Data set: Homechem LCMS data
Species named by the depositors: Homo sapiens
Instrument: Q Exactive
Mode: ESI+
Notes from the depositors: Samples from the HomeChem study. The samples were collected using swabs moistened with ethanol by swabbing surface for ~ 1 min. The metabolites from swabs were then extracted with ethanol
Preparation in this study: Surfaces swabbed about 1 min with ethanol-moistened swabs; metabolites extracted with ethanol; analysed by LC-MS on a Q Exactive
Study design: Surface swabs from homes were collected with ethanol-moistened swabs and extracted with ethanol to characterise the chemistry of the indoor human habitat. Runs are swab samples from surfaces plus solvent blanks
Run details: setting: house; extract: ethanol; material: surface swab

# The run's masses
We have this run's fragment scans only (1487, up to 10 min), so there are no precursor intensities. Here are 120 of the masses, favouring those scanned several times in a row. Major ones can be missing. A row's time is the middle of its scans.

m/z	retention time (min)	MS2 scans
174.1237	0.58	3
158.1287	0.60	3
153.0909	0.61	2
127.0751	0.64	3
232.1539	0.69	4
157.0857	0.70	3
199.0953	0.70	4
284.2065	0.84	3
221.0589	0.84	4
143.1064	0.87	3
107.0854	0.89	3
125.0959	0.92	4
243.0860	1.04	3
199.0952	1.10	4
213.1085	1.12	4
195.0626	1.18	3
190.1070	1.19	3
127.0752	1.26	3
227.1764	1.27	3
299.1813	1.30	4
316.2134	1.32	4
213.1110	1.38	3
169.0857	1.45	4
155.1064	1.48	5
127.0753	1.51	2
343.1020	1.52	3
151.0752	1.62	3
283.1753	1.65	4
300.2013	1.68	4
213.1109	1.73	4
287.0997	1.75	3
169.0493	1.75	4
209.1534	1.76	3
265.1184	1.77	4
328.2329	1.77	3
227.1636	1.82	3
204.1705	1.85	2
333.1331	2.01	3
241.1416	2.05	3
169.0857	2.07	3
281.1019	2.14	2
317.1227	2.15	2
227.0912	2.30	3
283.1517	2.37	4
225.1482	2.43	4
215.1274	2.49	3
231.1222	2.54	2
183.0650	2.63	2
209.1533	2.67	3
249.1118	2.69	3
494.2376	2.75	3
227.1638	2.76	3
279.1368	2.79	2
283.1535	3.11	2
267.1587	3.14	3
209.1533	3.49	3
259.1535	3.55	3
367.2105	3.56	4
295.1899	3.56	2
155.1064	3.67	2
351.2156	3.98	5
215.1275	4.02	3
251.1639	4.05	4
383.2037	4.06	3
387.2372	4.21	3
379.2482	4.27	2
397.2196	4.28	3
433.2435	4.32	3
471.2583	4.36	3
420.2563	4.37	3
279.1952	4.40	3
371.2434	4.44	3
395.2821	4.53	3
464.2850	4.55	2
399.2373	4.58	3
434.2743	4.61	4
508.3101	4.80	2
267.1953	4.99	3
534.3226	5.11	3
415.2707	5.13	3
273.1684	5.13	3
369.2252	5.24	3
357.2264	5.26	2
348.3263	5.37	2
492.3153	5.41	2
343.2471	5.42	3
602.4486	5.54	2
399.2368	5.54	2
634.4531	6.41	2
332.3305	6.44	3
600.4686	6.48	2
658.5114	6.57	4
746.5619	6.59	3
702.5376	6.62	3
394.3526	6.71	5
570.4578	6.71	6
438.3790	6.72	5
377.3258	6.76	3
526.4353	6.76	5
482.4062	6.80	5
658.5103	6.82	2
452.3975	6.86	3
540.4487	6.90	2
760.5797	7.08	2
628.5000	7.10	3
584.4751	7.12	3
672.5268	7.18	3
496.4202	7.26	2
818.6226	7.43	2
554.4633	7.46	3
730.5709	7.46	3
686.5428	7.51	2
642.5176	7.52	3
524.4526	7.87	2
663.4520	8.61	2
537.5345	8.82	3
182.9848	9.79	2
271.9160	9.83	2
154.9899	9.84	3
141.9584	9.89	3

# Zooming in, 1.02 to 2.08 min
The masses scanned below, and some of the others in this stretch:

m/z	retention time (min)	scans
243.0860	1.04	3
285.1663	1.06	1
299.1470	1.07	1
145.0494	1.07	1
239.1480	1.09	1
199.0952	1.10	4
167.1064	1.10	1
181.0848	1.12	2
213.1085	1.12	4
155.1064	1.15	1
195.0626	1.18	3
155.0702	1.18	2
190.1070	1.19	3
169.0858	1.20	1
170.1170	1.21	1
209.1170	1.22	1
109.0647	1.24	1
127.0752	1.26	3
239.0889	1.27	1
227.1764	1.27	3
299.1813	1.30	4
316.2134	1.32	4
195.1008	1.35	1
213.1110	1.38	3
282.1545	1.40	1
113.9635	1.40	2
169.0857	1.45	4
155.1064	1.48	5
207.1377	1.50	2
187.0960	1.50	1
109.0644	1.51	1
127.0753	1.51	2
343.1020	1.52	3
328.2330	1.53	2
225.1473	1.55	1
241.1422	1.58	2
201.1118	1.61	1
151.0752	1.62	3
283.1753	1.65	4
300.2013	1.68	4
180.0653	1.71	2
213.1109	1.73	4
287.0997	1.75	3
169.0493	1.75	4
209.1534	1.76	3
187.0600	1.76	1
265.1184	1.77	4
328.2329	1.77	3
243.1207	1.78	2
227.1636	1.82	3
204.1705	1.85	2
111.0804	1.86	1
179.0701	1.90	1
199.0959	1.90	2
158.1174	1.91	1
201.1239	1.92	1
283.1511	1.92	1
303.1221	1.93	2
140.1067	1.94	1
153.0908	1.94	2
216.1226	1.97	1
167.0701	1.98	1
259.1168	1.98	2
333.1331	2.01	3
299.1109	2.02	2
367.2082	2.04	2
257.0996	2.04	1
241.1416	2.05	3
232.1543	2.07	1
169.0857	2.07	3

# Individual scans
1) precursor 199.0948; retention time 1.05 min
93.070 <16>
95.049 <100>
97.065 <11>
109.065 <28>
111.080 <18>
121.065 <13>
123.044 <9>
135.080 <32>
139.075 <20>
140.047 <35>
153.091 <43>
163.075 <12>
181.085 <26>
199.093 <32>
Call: Losses from the precursor: H2O to 181.085, CH2O2 + H2O to 135.080. Fragments with one fitting formula: 139.075 C8H11O2+, 135.080 C9H11O+, 123.044 C7H7O2+, 121.065 C8H9O+, 111.080 C7H11O+, 109.065 C7H9O+, 97.065 C6H9O+, 95.049 C6H7O+, 93.070 C7H9+.

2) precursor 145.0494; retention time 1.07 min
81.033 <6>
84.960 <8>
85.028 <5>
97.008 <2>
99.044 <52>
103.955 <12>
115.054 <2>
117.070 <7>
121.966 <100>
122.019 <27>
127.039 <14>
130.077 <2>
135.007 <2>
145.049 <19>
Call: Composition C6H9O4+; not identified further. Much of the strong signal is not assigned to this ion.

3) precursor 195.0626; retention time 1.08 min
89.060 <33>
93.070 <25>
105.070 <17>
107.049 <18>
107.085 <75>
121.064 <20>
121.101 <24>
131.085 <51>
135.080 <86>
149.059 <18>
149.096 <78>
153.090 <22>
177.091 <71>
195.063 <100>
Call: Ion formula probably C8H12NaO4+.

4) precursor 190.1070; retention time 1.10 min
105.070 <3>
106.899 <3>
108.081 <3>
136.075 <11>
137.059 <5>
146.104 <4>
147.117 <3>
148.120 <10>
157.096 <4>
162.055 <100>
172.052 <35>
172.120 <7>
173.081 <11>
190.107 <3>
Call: Ion formula probably C8H16NO4+. This scan alone may not settle the call. Much of the strong signal is not assigned to this ion.

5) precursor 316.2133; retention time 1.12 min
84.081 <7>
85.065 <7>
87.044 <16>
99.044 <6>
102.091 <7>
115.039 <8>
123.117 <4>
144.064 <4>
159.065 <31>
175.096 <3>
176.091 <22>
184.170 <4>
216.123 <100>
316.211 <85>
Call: Fragments with one fitting formula: 159.065 C7H11O4+, 115.039 C5H7O3+, 102.091 C5H12NO+, 99.044 C5H7O2+, 87.044 C4H7O2+, 85.065 C5H9O+, 84.081 C5H10N+.

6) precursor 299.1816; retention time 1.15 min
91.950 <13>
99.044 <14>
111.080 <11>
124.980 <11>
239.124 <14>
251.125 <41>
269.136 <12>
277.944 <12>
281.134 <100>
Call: Fragments with one fitting formula: 99.044 C5H7O2+.

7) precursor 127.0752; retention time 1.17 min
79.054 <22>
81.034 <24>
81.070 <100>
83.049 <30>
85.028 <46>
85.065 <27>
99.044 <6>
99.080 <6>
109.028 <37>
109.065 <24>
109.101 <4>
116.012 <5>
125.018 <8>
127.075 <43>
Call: Ion C7H11O2+, likely [M+H]+ of C7H10O2; structure open.
Possible structures for C7H10O2 [M+H]+ (probability):
0.04 2-oxohept-3-enal, CCCC=CC(=O)C=O
0.04 5-propylfuran-3-one, CCCC1=CC(=O)CO1
0.04 2-propylbut-2-enedial, CCCC(C=O)=CC=O
0.04 4-oxohept-2-enal, CCCC(=O)C=CC=O
0.84 something else
Annotated peaks:
79.054 C6H7+ loss of CH4O2
81.034 C5H5O+ loss of C2H6O
81.070 C6H9+ loss of CH2O2
83.049 C5H7O+ loss of C2H4O
85.028 C4H5O2+ loss of C3H6
85.065 C5H9O+ loss of C2H2O
99.044 C5H7O2+ loss of C2H4
99.080 C6H11O+ loss of CO
109.065 C7H9O+ loss of H2O
127.075 C7H11O2+ precursor

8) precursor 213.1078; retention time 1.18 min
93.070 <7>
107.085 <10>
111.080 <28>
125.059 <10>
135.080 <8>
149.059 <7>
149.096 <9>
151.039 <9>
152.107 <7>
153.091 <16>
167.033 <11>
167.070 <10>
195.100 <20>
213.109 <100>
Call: No confident match or formula.

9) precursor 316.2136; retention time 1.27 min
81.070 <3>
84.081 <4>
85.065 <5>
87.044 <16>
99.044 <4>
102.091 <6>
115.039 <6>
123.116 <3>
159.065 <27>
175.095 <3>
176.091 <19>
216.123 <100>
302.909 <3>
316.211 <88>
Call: Fragments with one fitting formula: 115.039 C5H7O3+, 102.091 C5H12NO+, 87.044 C4H7O2+.

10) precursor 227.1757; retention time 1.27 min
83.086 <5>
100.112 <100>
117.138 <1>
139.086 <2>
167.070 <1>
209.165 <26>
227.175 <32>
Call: [M+H]+ of C12H22N2O2; best candidate, uncertain: 1,8-diazacyclotetradecane-2,7-dione, O=C1CCCCC(=O)NCCCCCCN1.
Possible structures for C12H22N2O2 [M+H]+ (probability):
0.65 1,8-diazacyclotetradecane-2,7-dione, O=C1CCCCC(=O)NCCCCCCN1
0.35 something else
Annotated peaks:
83.086 C6H11+ loss of C6H12N2O2
100.112 C6H14N+ loss of C6H9NO2
209.165 C12H21N2O+ loss of H2O
227.175 C12H23N2O2+ precursor

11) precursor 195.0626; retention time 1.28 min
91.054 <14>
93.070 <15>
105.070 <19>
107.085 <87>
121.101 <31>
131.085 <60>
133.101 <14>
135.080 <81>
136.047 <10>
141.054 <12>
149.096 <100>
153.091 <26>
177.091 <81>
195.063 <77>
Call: Ion formula probably C8H12NaO4+.

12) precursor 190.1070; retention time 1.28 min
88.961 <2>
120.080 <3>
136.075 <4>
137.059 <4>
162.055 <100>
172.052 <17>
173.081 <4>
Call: Ion formula probably C8H16NO4+. Much of the strong signal is not assigned to this ion.

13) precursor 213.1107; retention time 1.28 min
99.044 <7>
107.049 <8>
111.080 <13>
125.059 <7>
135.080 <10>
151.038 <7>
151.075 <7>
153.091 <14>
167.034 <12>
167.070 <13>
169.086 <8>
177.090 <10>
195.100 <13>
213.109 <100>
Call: Losses from the precursor: H2O to 195.100, 2 H2O to 177.090, C2H6O to 167.070, C2H4O2 to 153.091. Fragments with one fitting formula: 151.075 C9H11O2+, 135.080 C9H11O+, 125.059 C7H9O2+, 111.080 C7H11O+, 107.049 C7H7O+, 99.044 C5H7O2+.

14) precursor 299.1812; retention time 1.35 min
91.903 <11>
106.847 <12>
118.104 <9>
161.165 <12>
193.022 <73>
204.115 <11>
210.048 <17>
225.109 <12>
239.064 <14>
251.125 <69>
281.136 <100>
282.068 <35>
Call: Ion formula probably C11H27N2O7+. Another ion of the same compound would help confirm this.

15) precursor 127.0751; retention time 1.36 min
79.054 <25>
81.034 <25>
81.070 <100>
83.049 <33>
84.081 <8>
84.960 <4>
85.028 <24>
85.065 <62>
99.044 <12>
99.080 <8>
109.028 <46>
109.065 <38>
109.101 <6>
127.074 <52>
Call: Ion C7H11O2+, likely [M+H]+ of C7H10O2; structure open.
Possible structures for C7H10O2 [M+H]+ (probability):
0.04 2-oxohept-3-enal, CCCC=CC(=O)C=O
0.04 5-propylfuran-3-one, CCCC1=CC(=O)CO1
0.04 2-propylbut-2-enedial, CCCC(C=O)=CC=O
0.04 4-oxohept-2-enal, CCCC(=O)C=CC=O
0.84 something else
Annotated peaks:
79.054 C6H7+ loss of CH4O2
81.034 C5H5O+ loss of C2H6O
81.070 C6H9+ loss of CH2O2
83.049 C5H7O+ loss of C2H4O
85.028 C4H5O2+ loss of C3H6
85.065 C5H9O+ loss of C2H2O
99.044 C5H7O2+ loss of C2H4
99.080 C6H11O+ loss of CO
109.065 C7H9O+ loss of H2O
127.074 C7H11O2+ precursor

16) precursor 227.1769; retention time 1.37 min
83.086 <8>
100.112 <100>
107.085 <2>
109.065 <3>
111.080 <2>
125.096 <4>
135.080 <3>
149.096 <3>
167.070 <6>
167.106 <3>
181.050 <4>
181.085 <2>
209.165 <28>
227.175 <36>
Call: Fragments with one fitting formula: 100.112 C6H14N+, 83.086 C6H11+.

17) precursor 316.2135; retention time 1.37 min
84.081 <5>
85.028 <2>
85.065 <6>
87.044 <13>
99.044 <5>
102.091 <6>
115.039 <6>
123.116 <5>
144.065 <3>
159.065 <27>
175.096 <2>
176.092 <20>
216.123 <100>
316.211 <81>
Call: Fragments with one fitting formula: 159.065 C7H11O4+, 123.116 C9H15+, 115.039 C5H7O3+, 102.091 C5H12NO+, 99.044 C5H7O2+, 87.044 C4H7O2+, 85.065 C5H9O+.

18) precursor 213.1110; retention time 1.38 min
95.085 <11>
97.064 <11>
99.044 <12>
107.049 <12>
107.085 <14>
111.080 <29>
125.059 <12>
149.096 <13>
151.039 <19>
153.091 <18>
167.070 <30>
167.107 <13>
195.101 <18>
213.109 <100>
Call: Losses from the precursor: H2O to 195.101, CH2O2 to 167.107, C2H6O to 167.070, C2H4O2 to 153.091. Fragments with one fitting formula: 167.107 C10H15O2+, 167.070 C9H11O3+, 149.096 C10H13O+, 125.059 C7H9O2+, 111.080 C7H11O+, 107.085 C8H11+, 107.049 C7H7O+, 99.044 C5H7O2+, 97.064 C6H9O+, 95.085 C7H11+.

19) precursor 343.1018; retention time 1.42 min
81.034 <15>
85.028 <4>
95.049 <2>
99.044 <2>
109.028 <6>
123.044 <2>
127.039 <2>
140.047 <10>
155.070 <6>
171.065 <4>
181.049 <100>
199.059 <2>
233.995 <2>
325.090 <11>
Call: [M+H-H2O]+ of C15H20O10; a weak lead is COc1cc(C(=O)OCC2OC(O)C(O)C(O)C2O)cc(OC)c1O or something close to it. Class: Tannins.
Annotated peaks:
81.034 C5H5O+
109.028 C6H5O2+
155.070 C8H11O3+ loss of C7H8O6
171.065 C8H11O4+ loss of C7H8O5
181.049 C9H9O4+ loss of C6H10O5
325.090 C15H17O8+ loss of H2O

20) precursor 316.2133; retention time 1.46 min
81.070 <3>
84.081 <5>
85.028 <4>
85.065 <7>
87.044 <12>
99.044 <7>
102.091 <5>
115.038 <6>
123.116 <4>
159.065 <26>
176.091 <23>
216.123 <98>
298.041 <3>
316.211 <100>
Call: Fragments with one fitting formula: 159.065 C7H11O4+, 115.038 C5H7O3+, 102.091 C5H12NO+, 99.044 C5H7O2+, 87.044 C4H7O2+, 85.065 C5H9O+, 84.081 C5H10N+.

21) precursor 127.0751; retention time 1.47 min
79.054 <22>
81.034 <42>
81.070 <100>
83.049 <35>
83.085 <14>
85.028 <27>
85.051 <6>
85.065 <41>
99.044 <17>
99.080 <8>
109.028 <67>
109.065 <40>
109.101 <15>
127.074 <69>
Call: Ion C7H11O2+, likely [M+H]+ of C7H10O2; structure open.
Possible structures for C7H10O2 [M+H]+ (probability):
0.04 2-oxohept-3-enal, CCCC=CC(=O)C=O
0.04 5-propylfuran-3-one, CCCC1=CC(=O)CO1
0.04 2-propylbut-2-enedial, CCCC(C=O)=CC=O
0.04 4-oxohept-2-enal, CCCC(=O)C=CC=O
0.84 something else
Annotated peaks:
79.054 C6H7+ loss of CH4O2
81.034 C5H5O+ loss of C2H6O
81.070 C6H9+ loss of CH2O2
83.049 C5H7O+ loss of C2H4O
83.085 C6H11+ loss of CO2
85.028 C4H5O2+ loss of C3H6
85.065 C5H9O+ loss of C2H2O
99.044 C5H7O2+ loss of C2H4
99.080 C6H11O+ loss of CO
109.065 C7H9O+ loss of H2O
127.074 C7H11O2+ precursor

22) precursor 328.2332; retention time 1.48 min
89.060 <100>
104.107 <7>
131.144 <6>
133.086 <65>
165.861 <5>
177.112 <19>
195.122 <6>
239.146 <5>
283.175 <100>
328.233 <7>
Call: [M+NH4]+ of C14H30O7; best candidate, uncertain: CCOCCOCCOCCOCCOCCOCCO. Class: Organooxygen compounds.
Possible structures for C14H30O7 [M+NH4]+ (probability):
0.63 CCOCCOCCOCCOCCOCCOCCO
0.37 something else
Annotated peaks:
89.060 C4H9O2+
133.086 C6H13O3+
177.112 C8H17O4+
195.122 C8H19O5+ loss of C6H15NO2
283.175 C12H27O7+ loss of C2H7N
328.233 C14H34NO7+ precursor

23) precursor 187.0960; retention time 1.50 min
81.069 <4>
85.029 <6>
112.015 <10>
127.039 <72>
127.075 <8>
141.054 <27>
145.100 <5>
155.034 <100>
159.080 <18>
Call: Ion C9H15O4+, likely [M+H]+ of C9H14O4; structure open.

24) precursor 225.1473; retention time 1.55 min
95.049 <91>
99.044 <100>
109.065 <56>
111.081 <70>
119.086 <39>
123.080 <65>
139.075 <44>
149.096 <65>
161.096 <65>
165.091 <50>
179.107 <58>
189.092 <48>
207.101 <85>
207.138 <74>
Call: Ion C13H21O3+, likely [M+H]+ of C13H20O3; structure open.
Annotated peaks:
95.049 C6H7O+ loss of C7H14O2
99.044 C5H7O2+ loss of C8H14O
109.065 C7H9O+ loss of C6H12O2
111.081 C7H11O+ loss of C6H10O2
119.086 C9H11+ loss of C4H10O3
123.080 C8H11O+ loss of C5H10O2
139.075 C8H11O2+ loss of C5H10O
149.096 C10H13O+ loss of C3H8O2
161.096 C11H13O+
165.091 C10H13O2+ loss of C3H8O
179.107 C11H15O2+ loss of C2H6O
207.138 C13H19O2+ loss of H2O

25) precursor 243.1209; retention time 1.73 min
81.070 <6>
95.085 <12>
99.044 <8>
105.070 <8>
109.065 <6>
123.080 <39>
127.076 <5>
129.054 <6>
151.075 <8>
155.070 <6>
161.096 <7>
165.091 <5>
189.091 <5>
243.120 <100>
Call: [M+Na]+ of C11H16N4O; best candidate, uncertain: Lidamidine, CNC(=N)NC(=O)Nc1c(C)cccc1C. This scan alone may not settle the call.
Possible structures for C11H16N4O [M+Na]+ (probability):
0.55 Lidamidine, CNC(=N)NC(=O)Nc1c(C)cccc1C
0.45 something else
Annotated peaks:
81.070 C6H9+ loss of C5H7N4NaO
95.085 C7H11+ loss of C4H5N4NaO
105.070 C8H9+ loss of C3H7N4NaO
109.065 C7H9O+ loss of C4H7N4Na
123.080 C8H11O+ loss of C3H5N4Na
129.054 C7H8NNa+•
155.070 C9H10NNa+•
243.120 C11H16N4NaO+ precursor

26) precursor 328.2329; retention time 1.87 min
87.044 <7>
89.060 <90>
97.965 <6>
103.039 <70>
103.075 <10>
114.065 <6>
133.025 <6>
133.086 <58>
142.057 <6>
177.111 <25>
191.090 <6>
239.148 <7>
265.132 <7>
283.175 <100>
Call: [M+NH4]+ of C14H30O7; best candidate, uncertain: CCOCCOCCOCCOCCOCCOCCO. Class: Organooxygen compounds.
Possible structures for C14H30O7 [M+NH4]+ (probability):
0.59 CCOCCOCCOCCOCCOCCOCCO
0.41 something else
Annotated peaks:
87.044 C4H7O2+
89.060 C4H9O2+
103.039 C4H7O3+
103.075 C5H11O2+
133.086 C6H13O3+
177.111 C8H17O4+
239.148 C10H23O6+ loss of C4H11NO
283.175 C12H27O7+ loss of C2H7N

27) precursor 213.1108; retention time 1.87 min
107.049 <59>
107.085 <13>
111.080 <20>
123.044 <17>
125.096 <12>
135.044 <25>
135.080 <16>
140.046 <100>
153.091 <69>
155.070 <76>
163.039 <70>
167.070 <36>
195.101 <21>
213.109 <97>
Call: Losses from the precursor: H2O to 195.101, C2H6O to 167.070, C2H4O2 to 153.091. Fragments with one fitting formula: 155.070 C8H11O3+, 135.080 C9H11O+, 125.096 C8H13O+, 123.044 C7H7O2+, 111.080 C7H11O+, 107.085 C8H11+, 107.049 C7H7O+.

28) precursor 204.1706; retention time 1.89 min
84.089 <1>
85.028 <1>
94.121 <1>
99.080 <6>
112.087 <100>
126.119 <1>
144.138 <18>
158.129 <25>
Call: Ion formula probably C9H22N3O2+.
Possible structures for C9H21N3O2 [M+H]+ (probability):
0.42 2-(4,4-diethoxybutyl)guanidine, CCOC(CCCN=C(N)N)OCC
0.58 something else
Annotated peaks:
99.080 C6H11O+ loss of C3H11N3O
112.087 C5H10N3+
144.138 C8H18NO+ loss of CH4N2O
158.129 C7H16N3O+ loss of C2H6O

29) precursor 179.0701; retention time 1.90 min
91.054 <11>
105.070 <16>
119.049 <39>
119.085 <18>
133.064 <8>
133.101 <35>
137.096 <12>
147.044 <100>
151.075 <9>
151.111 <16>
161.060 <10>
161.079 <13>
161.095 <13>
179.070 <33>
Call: [M+H]+ of C10H10O3; a weak lead is Methyl 4-hydroxycinnamate, COC(=O)C=Cc1ccc(O)cc1 or something close to it.
Possible structures for C10H10O3 [M+H]+ (probability):
0.34 Methyl 4-hydroxycinnamate, COC(=O)C=Cc1ccc(O)cc1
0.07 Coniferyl aldehyde, COc1cc(C=CC=O)ccc1O
0.59 something else
Annotated peaks:
91.054 C7H7+ loss of C3H4O3
105.070 C8H9+ loss of C2H2O3
119.049 C8H7O+ loss of C2H4O2
133.064 C9H9O+ loss of CH2O2
147.044 C9H7O2+ loss of CH4O
151.075 C9H11O2+ loss of CO
161.060 C10H9O2+ loss of H2O
179.070 C10H11O3+ precursor

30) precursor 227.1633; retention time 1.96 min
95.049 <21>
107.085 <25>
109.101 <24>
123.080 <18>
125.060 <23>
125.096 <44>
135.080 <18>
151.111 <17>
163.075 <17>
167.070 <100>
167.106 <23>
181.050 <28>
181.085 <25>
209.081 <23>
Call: Ion C13H23O3+, likely [M+H]+ of C13H22O3; structure open.
Annotated peaks:
95.049 C6H7O+ loss of C7H16O2
107.085 C8H11+ loss of C5H12O3
109.101 C8H13+ loss of C5H10O3
123.080 C8H11O+ loss of C5H12O2
125.060 C7H9O2+ loss of C6H14O
125.096 C8H13O+ loss of C5H10O2
151.111 C10H15O+ loss of C3H8O2
167.106 C10H15O2+ loss of C3H8O

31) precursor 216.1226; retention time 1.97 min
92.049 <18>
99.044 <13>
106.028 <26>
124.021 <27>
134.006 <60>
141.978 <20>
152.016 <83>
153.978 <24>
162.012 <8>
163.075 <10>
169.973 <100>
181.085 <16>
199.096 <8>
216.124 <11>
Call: Ion formula probably C10H18NO4+.

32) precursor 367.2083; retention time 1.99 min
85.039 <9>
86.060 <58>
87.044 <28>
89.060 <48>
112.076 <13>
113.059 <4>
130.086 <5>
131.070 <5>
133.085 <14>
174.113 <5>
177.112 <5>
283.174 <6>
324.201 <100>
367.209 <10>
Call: Losses from the precursor: HNCO to 324.201. Fragments with one fitting formula: 133.085 C6H13O3+, 131.070 C6H11O3+, 130.086 C6H12NO2+, 112.076 C6H10NO+, 89.060 C4H9O2+, 87.044 C4H7O2+, 86.060 C4H8NO+, 85.039 C3H5N2O+. Possible markers: 89.060 (polyethylene glycol unit). Tentative formulas, best first: C16H27N6O4+, score 0.14.

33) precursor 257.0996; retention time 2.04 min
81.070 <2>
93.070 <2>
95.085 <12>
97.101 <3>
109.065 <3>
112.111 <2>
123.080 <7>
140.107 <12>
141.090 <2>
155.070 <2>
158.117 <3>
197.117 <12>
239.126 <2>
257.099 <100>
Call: Ion formula probably C10H18NaO6+. Another ion of the same compound would help confirm this.

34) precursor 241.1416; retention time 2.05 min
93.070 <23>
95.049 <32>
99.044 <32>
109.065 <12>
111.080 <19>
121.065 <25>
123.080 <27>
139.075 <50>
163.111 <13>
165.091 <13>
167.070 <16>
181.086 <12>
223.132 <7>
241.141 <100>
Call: Losses from the precursor: H2O to 223.132. Fragments with one fitting formula: 165.091 C10H13O2+, 163.111 C11H15O+, 123.080 C8H11O+, 121.065 C8H9O+, 111.080 C7H11O+, 109.065 C7H9O+, 99.044 C5H7O2+, 95.049 C6H7O+, 93.070 C7H9+.

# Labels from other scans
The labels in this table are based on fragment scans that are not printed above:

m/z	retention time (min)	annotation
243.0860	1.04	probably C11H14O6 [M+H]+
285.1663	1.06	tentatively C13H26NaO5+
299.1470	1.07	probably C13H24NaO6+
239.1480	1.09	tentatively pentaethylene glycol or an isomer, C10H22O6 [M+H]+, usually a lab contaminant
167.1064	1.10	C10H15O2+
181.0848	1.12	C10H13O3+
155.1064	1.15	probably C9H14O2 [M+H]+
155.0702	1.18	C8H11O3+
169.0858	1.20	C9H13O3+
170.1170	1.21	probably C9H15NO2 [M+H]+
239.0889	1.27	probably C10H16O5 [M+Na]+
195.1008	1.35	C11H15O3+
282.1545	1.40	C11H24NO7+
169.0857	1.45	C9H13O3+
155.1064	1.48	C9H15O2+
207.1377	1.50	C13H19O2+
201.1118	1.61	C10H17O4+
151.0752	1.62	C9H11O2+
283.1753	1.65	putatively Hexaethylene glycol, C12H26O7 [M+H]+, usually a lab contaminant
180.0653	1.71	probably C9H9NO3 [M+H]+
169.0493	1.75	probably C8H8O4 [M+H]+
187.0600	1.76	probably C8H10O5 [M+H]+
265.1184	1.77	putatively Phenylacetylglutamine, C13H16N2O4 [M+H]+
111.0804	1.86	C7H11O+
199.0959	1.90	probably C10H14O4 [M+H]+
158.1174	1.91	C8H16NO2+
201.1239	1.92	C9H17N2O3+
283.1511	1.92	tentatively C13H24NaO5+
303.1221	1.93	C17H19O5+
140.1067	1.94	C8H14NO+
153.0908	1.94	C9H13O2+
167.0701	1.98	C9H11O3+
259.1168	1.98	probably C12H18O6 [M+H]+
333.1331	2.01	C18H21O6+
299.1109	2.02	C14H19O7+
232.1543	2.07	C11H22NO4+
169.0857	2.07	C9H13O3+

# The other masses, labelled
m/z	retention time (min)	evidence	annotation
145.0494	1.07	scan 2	probably C6H9O4+ (the spectrum may be mixed)
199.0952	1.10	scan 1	unassigned
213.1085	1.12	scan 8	unassigned
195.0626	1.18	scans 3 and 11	tentatively C8H12NaO4+
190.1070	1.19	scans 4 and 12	tentatively C8H16NO4+ (the spectrum may be mixed)
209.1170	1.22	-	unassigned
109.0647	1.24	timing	probably [M+H-H2O]+ of the molecule that gives 127.0752 (C7H10O2)
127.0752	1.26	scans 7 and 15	probably C7H10O2 [M+H]+
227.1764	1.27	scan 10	tentatively 1,8-diazacyclotetradecane-2,7-dione, C12H22N2O2 [M+H]+, usually a lab contaminant
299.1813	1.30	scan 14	tentatively C11H27N2O7+
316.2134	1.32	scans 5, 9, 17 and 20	unassigned
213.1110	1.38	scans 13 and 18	unassigned
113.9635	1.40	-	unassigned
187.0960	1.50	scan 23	probably C9H14O4 [M+H]+
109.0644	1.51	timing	probably [M+H-H2O]+ of the molecule that gives 127.0753 (C7H10O2)
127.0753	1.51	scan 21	probably C7H10O2 [M+H]+
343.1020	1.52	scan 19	tentatively COc1cc(C(=O)OCC2OC(O)C(O)C(O)C2O)cc(OC)c1O or an isomer, C15H20O10 [M+H-H2O]+
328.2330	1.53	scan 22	tentatively CCOCCOCCOCCOCCOCCOCCO, C14H30O7 [M+NH4]+, usually a lab contaminant
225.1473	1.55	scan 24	probably C13H20O3 [M+H]+
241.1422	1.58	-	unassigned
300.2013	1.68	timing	probably [M+NH4]+ of the molecule that gives 283.1753 (putatively Hexaethylene glycol), usually a lab contaminant
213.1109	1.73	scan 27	unassigned
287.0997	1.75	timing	probably [M+Na]+ of the molecule that gives 265.1184 (putatively Phenylacetylglutamine)
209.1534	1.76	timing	probably [M+H-H2O]+ of the molecule that gives 227.1636 (C13H22O3)
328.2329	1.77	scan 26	tentatively CCOCCOCCOCCOCCOCCOCCO, C14H30O7 [M+NH4]+, usually a lab contaminant
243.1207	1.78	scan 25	tentatively Lidamidine, C11H16N4O [M+Na]+
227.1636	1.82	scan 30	probably C13H22O3 [M+H]+
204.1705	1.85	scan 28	tentatively C9H22N3O2+
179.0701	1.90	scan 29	tentatively Methyl 4-hydroxycinnamate or an isomer, C10H10O3 [M+H]+
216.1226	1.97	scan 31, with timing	probably [M+NH4]+ of the molecule that gives 199.0959 (C10H14O4)
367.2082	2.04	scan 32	unassigned
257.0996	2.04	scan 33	tentatively C10H18NaO6+
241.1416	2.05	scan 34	unassigned

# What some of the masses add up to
- At 1.26 min, 2 masses probably come from one molecule, C7H10O2: 127.0752 [M+H]+ and 109.0647 [M+H-H2O]+.
- At 1.51 min, 2 masses probably come from one molecule, C7H10O2: 127.0753 [M+H]+ and 109.0644 [M+H-H2O]+.
- At 1.65 min, 2 masses probably come from one molecule, putatively Hexaethylene glycol (C12H26O7), usually a lab contaminant: 283.1753 [M+H]+ and 300.2013 [M+NH4]+.
- At 1.77 min, 2 masses probably come from one molecule, putatively Phenylacetylglutamine (C13H16N2O4): 265.1184 [M+H]+ and 287.0997 [M+Na]+.
- At 1.82 min, 2 masses probably come from one molecule, C13H22O3: 227.1636 [M+H]+ and 209.1534 [M+H-H2O]+.
- At 1.90 min, 2 masses probably come from one molecule, C10H14O4: 199.0959 [M+H]+ and 216.1226 [M+NH4]+.